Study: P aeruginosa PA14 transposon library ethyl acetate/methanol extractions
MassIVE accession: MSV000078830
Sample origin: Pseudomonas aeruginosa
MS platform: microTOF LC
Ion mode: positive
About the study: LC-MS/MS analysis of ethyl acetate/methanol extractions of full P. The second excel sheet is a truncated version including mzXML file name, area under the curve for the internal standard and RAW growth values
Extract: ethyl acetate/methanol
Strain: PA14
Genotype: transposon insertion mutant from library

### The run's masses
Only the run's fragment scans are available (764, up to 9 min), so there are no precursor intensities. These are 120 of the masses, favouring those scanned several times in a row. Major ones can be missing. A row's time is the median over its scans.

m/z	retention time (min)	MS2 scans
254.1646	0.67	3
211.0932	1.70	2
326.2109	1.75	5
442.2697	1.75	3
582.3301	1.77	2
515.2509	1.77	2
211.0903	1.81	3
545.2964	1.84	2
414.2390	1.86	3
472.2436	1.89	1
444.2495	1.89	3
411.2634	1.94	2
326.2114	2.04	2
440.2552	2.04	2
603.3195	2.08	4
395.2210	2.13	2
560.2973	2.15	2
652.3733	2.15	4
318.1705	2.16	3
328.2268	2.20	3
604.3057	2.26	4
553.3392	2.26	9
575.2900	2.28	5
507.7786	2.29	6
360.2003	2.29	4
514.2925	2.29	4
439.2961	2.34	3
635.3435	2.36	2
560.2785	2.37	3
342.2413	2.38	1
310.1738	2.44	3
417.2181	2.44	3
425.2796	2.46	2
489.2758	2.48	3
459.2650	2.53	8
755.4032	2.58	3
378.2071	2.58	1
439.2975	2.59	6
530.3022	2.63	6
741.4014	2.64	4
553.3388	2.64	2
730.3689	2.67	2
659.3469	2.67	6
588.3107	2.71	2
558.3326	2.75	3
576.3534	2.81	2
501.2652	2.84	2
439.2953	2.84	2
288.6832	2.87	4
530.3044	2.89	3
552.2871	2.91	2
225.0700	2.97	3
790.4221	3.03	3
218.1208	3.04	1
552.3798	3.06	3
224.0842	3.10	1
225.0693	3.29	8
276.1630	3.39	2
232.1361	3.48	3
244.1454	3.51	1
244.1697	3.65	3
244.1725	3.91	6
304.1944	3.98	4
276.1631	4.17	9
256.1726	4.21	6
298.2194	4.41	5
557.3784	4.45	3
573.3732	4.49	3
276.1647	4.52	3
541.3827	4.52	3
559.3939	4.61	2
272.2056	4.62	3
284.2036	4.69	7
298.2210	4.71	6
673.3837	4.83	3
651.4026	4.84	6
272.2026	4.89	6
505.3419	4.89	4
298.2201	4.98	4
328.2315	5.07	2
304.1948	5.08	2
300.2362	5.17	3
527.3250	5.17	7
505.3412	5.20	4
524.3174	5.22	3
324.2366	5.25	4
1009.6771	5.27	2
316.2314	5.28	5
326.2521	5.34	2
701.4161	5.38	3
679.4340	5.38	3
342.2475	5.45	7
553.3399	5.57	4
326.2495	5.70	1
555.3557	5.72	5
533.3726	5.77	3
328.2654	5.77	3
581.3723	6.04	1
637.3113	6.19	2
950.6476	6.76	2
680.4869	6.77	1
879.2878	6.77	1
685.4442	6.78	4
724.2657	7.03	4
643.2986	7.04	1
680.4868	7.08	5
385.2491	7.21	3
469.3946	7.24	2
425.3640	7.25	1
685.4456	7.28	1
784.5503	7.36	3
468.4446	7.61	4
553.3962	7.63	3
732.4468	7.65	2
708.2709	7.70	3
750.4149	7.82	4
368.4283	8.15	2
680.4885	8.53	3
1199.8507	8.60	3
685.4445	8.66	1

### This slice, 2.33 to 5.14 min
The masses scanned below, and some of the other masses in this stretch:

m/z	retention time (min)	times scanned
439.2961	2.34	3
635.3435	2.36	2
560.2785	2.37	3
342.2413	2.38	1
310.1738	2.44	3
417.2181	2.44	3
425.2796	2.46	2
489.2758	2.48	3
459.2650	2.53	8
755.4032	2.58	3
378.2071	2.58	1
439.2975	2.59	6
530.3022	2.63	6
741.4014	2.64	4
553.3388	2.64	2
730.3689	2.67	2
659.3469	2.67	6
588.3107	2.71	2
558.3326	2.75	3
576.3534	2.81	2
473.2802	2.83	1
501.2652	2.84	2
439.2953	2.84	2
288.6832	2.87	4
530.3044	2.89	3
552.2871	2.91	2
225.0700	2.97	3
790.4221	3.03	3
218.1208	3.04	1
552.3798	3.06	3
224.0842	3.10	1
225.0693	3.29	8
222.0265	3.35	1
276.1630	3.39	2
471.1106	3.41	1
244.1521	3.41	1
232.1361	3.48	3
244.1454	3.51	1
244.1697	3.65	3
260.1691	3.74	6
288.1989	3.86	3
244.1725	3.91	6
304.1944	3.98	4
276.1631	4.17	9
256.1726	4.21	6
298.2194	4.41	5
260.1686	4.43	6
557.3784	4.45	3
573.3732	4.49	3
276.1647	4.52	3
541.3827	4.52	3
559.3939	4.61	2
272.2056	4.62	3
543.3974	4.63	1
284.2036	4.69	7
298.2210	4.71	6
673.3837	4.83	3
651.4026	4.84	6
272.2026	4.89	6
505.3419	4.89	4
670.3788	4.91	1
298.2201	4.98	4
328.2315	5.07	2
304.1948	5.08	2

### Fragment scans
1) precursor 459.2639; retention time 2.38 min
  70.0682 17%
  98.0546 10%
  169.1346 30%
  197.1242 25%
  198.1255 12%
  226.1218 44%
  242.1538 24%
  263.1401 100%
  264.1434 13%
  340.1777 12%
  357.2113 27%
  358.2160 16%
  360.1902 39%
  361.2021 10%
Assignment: Tentative composition C24H35N4O5+. A better scan would help confirm this. Confidence 0.70.

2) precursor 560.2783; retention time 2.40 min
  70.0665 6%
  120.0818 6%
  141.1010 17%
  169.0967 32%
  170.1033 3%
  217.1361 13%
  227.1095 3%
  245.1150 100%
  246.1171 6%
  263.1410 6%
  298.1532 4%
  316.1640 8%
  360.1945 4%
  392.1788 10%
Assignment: Likely CC(N)C(=O)N1CCCC1C(=O)NC(Cc1ccccc1)C(=O)N1CCCC1C(=O)NC(CCC(=O)O)C(=O)O or a close isomer (C27H37N5O8, [M+H]+). Confidence 0.76.

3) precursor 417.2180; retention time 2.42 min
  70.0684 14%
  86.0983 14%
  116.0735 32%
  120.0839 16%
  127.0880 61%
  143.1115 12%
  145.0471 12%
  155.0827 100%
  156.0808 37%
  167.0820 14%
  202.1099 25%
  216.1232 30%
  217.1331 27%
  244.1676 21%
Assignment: C21H29N4O5+; most likely C21H28N4O5 as [M+H]+. No structure assigned. A better scan would help confirm this. Confidence 0.74.
Chance of each structure for C21H28N4O5 [M+H]+: NC(Cc1ccccc1)C(=O)N1CCCC1C(=O)NCC(=O)N1CCCC1C(=O)O: 0.08 | O=C(CNC(=O)C1CCCN1)NC(Cc1ccccc1)C(=O)N1CCCC1C(=O)O (in silico): 0.04 | NCC(=O)N1CCCC1C(=O)NC(Cc1ccccc1)C(=O)N1CCCC1C(=O)O (in silico): 0.03 | something else: 0.85

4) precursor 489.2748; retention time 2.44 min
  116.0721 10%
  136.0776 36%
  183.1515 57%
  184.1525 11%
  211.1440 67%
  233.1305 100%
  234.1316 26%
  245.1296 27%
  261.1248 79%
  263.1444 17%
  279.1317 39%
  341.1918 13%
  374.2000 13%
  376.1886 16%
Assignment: Tentative composition C25H37N4O6+. A better scan would help confirm this. Confidence 0.68.
Chance of each structure for C25H36N4O6 [M+H]+: CC(C)CC(N)C(=O)N1CCCC1C(=O)NC(Cc1ccc(O)cc1)C(=O)N1CCCC1C(=O)O: 0.21 | CCC(C)C(N)C(=O)N1CCCC1C(=O)NC(Cc1ccc(O)cc1)C(=O)N1CCCC1C(=O)O (in silico): 0.03 | something else: 0.76

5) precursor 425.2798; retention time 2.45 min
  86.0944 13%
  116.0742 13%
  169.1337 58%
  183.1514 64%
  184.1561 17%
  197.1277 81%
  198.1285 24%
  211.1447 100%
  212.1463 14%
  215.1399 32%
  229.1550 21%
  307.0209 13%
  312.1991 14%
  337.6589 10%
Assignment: C21H37N4O5+; most likely C21H36N4O5 as [M+H]+. No structure assigned. A better scan would help confirm this. Confidence 0.92.
Chance of each structure for C21H36N4O5 [M+H]+: CC(C)CC(N)C(=O)N1CCCC1C(=O)NC(C(=O)N1CCCC1C(=O)O)C(C)C (in silico): 0.13 | CCC(C)C(N)C(=O)N1CCCC1C(=O)NC(C(=O)N1CCCC1C(=O)O)C(C)C (in silico): 0.04 | something else: 0.83

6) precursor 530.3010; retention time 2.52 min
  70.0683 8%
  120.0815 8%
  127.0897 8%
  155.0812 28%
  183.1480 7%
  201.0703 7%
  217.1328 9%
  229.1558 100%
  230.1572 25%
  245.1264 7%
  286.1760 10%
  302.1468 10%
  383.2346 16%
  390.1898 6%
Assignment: [M+H]+ of C27H39N5O6; a weak lead is CCC(C)C(NC(=O)C1CCCN1C(=O)CNC(=O)C1CCCN1C(=O)C(N)Cc1ccccc1)C(=O)O or something close to it. Confidence 0.52.
Chance of each structure for C27H39N5O6 [M+H]+: CCC(C)C(NC(=O)C1CCCN1C(=O)CNC(=O)C1CCCN1C(=O)C(N)Cc1ccccc1)C(=O)O: 0.36 | CC(C)CC(NC(=O)C1CCCN1C(=O)CNC(=O)C1CCCN1C(=O)C(N)Cc1ccccc1)C(=O)O (in silico): 0.08 | CCC(C)C(NC(=O)C1CCCN1C(=O)C(Cc1ccccc1)NC(=O)C1CCCN1C(=O)CN)C(=O)O: 0.04 | something else: 0.52

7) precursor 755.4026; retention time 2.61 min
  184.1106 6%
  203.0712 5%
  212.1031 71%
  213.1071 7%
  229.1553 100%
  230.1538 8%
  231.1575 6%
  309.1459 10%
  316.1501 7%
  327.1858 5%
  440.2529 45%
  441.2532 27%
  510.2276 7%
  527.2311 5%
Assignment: C33H55N8O12+; most likely C33H54N8O12 as [M+H]+. No structure assigned. Confidence 0.86.

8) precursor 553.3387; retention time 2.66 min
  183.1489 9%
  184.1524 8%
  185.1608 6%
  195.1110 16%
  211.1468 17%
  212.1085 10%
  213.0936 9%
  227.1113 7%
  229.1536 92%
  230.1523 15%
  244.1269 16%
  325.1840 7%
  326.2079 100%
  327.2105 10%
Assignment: [M+H]+ of C26H44N6O7; a weak lead is CCC(C)C(NC(=O)C(N)CC(N)=O)C(=O)N1CCCC1C(=O)N1CCCC1C(=O)NC(CC(C)C)C(=O)O or something close to it. A better scan would help confirm this. Confidence 0.51.
Chance of each structure for C26H44N6O7 [M+H]+: CCC(C)C(NC(=O)C(N)CC(N)=O)C(=O)N1CCCC1C(=O)N1CCCC1C(=O)NC(CC(C)C)C(=O)O: 0.25 | CCC(C)C(NC(=O)C1CCCN1C(=O)C1CCCN1C(=O)C(NC(=O)C(N)CC(N)=O)C(C)CC)C(=O)O (in silico): 0.07 | something else: 0.68

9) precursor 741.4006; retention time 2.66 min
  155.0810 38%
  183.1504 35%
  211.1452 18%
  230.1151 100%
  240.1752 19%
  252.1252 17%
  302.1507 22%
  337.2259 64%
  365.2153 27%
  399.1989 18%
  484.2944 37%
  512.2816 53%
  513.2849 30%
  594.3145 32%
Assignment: [M+H]+ of C36H52N8O9; a weak lead is CCC(C)C(NC(=O)C1CCCN1C(=O)CNC(=O)C1CCCN1C(=O)C(N)Cc1ccccc1)C(=O)N1CCCC1C(=O)NC(CC(N)=O)C(=O)O or something close to it. Confidence 0.51.

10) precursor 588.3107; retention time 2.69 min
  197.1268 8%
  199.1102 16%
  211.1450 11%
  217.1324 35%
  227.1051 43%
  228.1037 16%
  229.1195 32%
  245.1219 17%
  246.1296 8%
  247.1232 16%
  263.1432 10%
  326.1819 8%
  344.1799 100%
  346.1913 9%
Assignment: C29H42N5O8+; most likely C29H41N5O8 as [M+H]+. No structure assigned. A better scan would help confirm this. Confidence 0.76.

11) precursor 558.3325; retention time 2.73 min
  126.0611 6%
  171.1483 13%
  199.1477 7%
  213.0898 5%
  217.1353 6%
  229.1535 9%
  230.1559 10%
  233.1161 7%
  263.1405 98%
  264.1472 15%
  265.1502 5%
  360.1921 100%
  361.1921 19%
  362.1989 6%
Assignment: Likely CC(C)C(N)C(=O)NC(C(=O)N1CCCC1C(=O)N1CCCC1C(=O)NC(Cc1ccccc1)C(=O)O)C(C)C or a close isomer (C29H43N5O6, [M+H]+). Confidence 0.73. Likely class: Polypeptides.

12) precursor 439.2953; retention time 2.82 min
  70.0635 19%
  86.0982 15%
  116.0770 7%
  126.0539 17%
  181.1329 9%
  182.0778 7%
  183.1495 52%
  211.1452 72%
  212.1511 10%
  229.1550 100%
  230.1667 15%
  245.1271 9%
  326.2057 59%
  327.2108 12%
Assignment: Tentative composition C22H39N4O5+. Confidence 0.56.
Chance of each structure for C22H38N4O5 [M+H]+: CC(C)CC(N)C(=O)N1CCCC1C(=O)N1CCCC1C(=O)NC(CC(C)C)C(=O)O: 0.06 | CCC(C)C(N)C(=O)N1CCCC1C(=O)N1CCCC1C(=O)NC(C(=O)O)C(C)CC (in silico): 0.04 | something else: 0.90

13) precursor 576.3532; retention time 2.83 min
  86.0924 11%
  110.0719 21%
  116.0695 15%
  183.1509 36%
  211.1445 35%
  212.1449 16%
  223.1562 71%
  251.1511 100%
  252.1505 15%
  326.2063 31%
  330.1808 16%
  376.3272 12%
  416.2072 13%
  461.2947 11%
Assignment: Tentative composition C28H46N7O6+. Confidence 0.58.
Chance of each structure for C28H45N7O6 [M+H]+: CC(C)CC(NC(=O)C1CCCN1C(=O)C(CC(C)C)NC(=O)C(N)Cc1cnc[nH]1)C(=O)N1CCCC1C(=O)O: 0.32 | CCC(C)C(NC(=O)C1CCCN1C(=O)C(NC(=O)C(N)Cc1cnc[nH]1)C(C)CC)C(=O)N1CCCC1C(=O)O (in silico): 0.03 | CC(C)CC(N)C(=O)NC(Cc1cnc[nH]1)C(=O)N1CCCC1C(=O)NC(CC(C)C)C(=O)N1CCCC1C(=O)O (in silico): 0.03 | something else: 0.62

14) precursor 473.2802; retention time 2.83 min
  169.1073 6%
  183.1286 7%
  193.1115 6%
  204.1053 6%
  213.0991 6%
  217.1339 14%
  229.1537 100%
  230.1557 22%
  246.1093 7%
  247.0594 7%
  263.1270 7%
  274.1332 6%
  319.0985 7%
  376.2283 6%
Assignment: C25H37N4O5+; most likely C25H36N4O5 as [M+H]+. No structure assigned. Confidence 0.84. Likely class: Polypeptides. A better scan would help confirm this.
Chance of each structure for C25H36N4O5 [M+H]+: CCC(C)C(NC(=O)C1CCCN1C(=O)C(Cc1ccccc1)NC(=O)C1CCCN1)C(=O)O (in silico): 0.15 | CC(C)CC(NC(=O)C1CCCN1C(=O)C(Cc1ccccc1)NC(=O)C1CCCN1)C(=O)O (in silico): 0.03 | something else: 0.82

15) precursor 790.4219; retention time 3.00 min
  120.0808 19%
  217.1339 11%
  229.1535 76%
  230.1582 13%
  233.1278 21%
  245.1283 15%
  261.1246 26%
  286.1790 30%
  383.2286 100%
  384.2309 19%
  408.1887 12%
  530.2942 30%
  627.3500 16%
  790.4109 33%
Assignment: [M+H]+ of C41H55N7O9; a weak lead is CCC(C)C(NC(=O)C1CCCN1C(=O)CNC(=O)C1CCCN1C(=O)C(Cc1ccccc1)NC(=O)C1CCCN1C(=O)C(N)Cc1ccc(O)cc1)C(=O)O or something close to it. Confidence 0.68.

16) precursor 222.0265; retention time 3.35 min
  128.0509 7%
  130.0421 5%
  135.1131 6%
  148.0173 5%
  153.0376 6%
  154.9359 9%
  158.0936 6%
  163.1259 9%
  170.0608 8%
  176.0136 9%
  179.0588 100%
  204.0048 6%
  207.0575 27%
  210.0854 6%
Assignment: Probably not a sample metabolite as such: calcium adduct ion, CaC9H12NOS+. Confidence 0.51.

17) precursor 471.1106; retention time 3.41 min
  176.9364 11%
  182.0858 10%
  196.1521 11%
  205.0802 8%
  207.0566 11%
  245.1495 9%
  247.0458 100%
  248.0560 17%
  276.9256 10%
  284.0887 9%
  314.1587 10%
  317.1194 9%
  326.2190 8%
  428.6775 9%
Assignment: Ion formula C26H16N4NaO4+; adduct and structure open. A better scan would help confirm this. Confidence 0.95.

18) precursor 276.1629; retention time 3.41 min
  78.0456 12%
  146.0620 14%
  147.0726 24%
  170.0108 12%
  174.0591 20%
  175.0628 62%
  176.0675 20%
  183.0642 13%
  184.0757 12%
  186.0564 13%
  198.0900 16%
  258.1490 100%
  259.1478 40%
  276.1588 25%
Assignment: Losses from the precursor: H2O to 258.1490. Tentative composition C16H22NO3+. A better scan would help confirm this.

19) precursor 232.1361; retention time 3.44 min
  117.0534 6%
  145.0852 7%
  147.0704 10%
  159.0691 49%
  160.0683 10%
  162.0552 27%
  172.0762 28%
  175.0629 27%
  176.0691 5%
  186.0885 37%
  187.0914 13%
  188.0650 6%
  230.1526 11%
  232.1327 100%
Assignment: Tentative composition C14H18NO2+. A better scan would help confirm this. Confidence 0.61.

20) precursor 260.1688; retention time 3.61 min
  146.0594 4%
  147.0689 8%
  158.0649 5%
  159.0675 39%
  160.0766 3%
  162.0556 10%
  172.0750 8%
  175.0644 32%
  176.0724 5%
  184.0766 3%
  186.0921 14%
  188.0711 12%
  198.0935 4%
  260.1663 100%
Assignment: Probably not a sample metabolite as such: calcium adduct ion, CaC15H26N+. Confidence 0.82.

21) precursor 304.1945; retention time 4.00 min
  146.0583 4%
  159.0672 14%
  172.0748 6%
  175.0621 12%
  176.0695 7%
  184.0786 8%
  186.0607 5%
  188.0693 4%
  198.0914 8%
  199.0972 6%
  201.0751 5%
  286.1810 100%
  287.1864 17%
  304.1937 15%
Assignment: Losses from the precursor: H2O to 286.1810. Tentative composition C18H26NO3+. Confidence 0.61.

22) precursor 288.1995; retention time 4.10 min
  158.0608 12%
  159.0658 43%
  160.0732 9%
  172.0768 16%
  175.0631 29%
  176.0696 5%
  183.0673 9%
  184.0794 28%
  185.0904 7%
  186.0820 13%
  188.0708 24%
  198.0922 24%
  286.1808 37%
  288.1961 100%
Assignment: Tentative composition C18H26NO2+.

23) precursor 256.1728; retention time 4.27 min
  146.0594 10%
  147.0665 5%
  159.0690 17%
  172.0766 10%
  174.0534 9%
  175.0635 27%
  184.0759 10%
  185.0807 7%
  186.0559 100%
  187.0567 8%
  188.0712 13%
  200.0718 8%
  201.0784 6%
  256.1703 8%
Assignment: Tentative composition C17H22NO+. Much of the strong signal is not assigned to this ion.

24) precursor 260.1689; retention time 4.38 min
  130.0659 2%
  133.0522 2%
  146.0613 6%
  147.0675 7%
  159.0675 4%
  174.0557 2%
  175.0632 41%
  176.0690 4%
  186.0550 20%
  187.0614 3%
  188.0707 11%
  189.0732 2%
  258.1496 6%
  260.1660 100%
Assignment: Tentatively 2-heptyl-3-hydroxy-4(1H)-Quinolone, CCCCCCCc1nc2ccccc2c(O)c1O (C16H21NO2, [M+H]+). Confidence 0.53.
Chance of each structure for C16H21NO2 [M+H]+: 2-heptyl-3-hydroxy-4(1H)-Quinolone, CCCCCCCc1nc2ccccc2c(O)c1O: 0.53 | something else: 0.47

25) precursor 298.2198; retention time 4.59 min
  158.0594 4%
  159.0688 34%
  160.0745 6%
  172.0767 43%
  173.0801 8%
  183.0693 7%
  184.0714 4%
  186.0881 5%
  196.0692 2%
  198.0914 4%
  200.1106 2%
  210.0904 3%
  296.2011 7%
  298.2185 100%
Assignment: [M+H]+ of C20H27NO; a weak lead is CCCCCCCCC=CCc1cc(=O)c2ccccc2[nH]1 or something close to it. Confidence 0.50.

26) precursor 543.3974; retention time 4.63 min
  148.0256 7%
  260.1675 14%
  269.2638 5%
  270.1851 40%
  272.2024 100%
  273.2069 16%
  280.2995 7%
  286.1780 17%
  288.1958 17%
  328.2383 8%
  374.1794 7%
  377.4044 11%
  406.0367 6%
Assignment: Tentative composition C36H51N2O2+. Confidence 0.82.

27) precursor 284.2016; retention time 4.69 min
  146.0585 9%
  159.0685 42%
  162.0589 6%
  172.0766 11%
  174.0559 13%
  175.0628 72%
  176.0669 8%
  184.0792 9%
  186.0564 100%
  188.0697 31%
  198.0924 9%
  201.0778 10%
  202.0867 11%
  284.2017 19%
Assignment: Probably not a sample metabolite as such: calcium adduct ion, CaC13H30N3O+. Confidence 0.91.

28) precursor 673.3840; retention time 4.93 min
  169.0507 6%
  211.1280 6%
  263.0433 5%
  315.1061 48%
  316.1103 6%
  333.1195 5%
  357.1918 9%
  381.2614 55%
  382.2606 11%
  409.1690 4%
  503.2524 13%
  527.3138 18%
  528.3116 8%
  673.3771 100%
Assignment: [M+Na]+ of C32H58O13; a weak lead is Rha-Rha-C10-C10, CCCCCCCC(CC(=O)O)OC(=O)CC(CCCCCCC)OC1OC(C)C(O)C(O)C1OC1OC(C)C(O)C(O)C1O or something close to it. Confidence 0.60.

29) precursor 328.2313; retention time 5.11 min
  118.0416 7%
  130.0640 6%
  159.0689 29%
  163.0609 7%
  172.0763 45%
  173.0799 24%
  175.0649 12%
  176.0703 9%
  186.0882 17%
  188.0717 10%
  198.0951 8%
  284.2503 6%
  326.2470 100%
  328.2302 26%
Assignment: C21H30NO2+; most likely C21H29NO2 as [M+H]+. No structure assigned.

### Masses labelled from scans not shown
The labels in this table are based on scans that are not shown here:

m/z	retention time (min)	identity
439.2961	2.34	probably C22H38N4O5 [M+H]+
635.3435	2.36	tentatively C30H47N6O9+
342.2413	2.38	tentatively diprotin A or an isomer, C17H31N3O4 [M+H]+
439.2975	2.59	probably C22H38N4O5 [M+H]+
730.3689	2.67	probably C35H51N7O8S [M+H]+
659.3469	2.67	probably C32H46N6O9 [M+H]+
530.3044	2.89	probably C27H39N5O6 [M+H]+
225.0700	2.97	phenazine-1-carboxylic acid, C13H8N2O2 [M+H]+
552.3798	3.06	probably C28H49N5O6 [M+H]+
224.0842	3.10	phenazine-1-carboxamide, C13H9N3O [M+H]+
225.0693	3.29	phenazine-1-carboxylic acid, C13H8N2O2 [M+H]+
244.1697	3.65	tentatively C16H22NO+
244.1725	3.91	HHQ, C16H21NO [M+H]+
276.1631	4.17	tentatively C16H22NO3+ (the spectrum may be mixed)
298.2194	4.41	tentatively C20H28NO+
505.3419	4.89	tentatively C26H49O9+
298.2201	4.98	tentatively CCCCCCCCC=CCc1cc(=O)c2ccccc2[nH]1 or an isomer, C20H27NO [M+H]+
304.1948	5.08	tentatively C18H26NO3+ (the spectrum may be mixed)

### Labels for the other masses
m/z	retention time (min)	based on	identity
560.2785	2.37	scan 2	likely CC(N)C(=O)N1CCCC1C(=O)NC(Cc1ccccc1)C(=O)N1CCCC1C(=O)NC(CCC(=O)O)C(=O)O or an isomer, C27H37N5O8 [M+H]+
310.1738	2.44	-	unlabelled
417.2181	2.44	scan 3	probably C21H28N4O5 [M+H]+
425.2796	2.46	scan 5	probably C21H36N4O5 [M+H]+
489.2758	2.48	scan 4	tentatively C25H37N4O6+
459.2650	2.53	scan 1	tentatively C24H35N4O5+
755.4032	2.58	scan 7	probably C33H54N8O12 [M+H]+
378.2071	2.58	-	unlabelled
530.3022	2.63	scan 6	tentatively CCC(C)C(NC(=O)C1CCCN1C(=O)CNC(=O)C1CCCN1C(=O)C(N)Cc1ccccc1)C(=O)O or an isomer, C27H39N5O6 [M+H]+
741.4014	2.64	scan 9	tentatively CCC(C)C(NC(=O)C1CCCN1C(=O)CNC(=O)C1CCCN1C(=O)C(N)Cc1ccccc1)C(=O)N1CCCC1C(=O)NC(CC(N)=O)C(=O)O or an isomer, C36H52N8O9 [M+H]+
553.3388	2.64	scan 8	tentatively CCC(C)C(NC(=O)C(N)CC(N)=O)C(=O)N1CCCC1C(=O)N1CCCC1C(=O)NC(CC(C)C)C(=O)O or an isomer, C26H44N6O7 [M+H]+
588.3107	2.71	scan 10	probably C29H41N5O8 [M+H]+
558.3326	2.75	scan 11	likely CC(C)C(N)C(=O)NC(C(=O)N1CCCC1C(=O)N1CCCC1C(=O)NC(Cc1ccccc1)C(=O)O)C(C)C or an isomer, C29H43N5O6 [M+H]+
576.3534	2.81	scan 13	tentatively C28H46N7O6+
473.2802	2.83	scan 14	probably C25H36N4O5 [M+H]+
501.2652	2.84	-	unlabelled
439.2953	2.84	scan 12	tentatively C22H39N4O5+
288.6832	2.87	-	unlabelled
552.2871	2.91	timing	probably [M+Na]+ of the molecule that gives 530.3044 (C27H39N5O6)
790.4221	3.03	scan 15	tentatively CCC(C)C(NC(=O)C1CCCN1C(=O)CNC(=O)C1CCCN1C(=O)C(Cc1ccccc1)NC(=O)C1CCCN1C(=O)C(N)Cc1ccc(O)cc1)C(=O)O or an isomer, C41H55N7O9 [M+H]+
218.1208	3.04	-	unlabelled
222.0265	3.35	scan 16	probably a calcium adduct ion
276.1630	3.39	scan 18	tentatively C16H22NO3+
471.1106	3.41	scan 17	probably C26H16N4NaO4+
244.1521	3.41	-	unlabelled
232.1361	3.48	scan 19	tentatively C14H18NO2+
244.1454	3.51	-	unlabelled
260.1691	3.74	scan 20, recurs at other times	probably a calcium adduct ion (perhaps background, or a peak's tail)
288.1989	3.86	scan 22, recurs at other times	tentatively C18H26NO2+ (perhaps background, or a peak's tail)
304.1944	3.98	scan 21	tentatively C18H26NO3+
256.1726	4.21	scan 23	tentatively C17H22NO+ (the spectrum may be mixed)
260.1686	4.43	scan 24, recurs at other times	tentatively 2-heptyl-3-hydroxy-4(1H)-Quinolone, C16H21NO2 [M+H]+ (perhaps background, or a peak's tail)
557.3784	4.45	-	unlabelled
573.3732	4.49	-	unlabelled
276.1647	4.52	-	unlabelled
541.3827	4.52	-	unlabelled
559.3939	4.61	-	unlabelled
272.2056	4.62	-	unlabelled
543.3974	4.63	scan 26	tentatively C36H51N2O2+
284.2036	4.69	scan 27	probably a calcium adduct ion
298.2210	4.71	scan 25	tentatively CCCCCCCCC=CCc1cc(=O)c2ccccc2[nH]1 or an isomer, C20H27NO [M+H]+
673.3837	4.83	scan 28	tentatively Rha-Rha-C10-C10 or an isomer, C32H58O13 [M+Na]+
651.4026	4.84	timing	probably [M+H]+ of the molecule that gives 673.3837 (tentatively Rha-Rha-C10-C10 or an isomer)
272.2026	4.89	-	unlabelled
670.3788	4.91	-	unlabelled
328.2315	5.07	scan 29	probably C21H29NO2 [M+H]+

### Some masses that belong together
- At 2.89 min, 2 masses probably come from one molecule, C27H39N5O6: 530.3044 [M+H]+ and 552.2871 [M+Na]+.
- At 4.83 min, 2 masses probably come from one molecule, tentatively Rha-Rha-C10-C10 or an isomer (C32H58O13): 673.3837 [M+Na]+ and 651.4026 [M+H]+.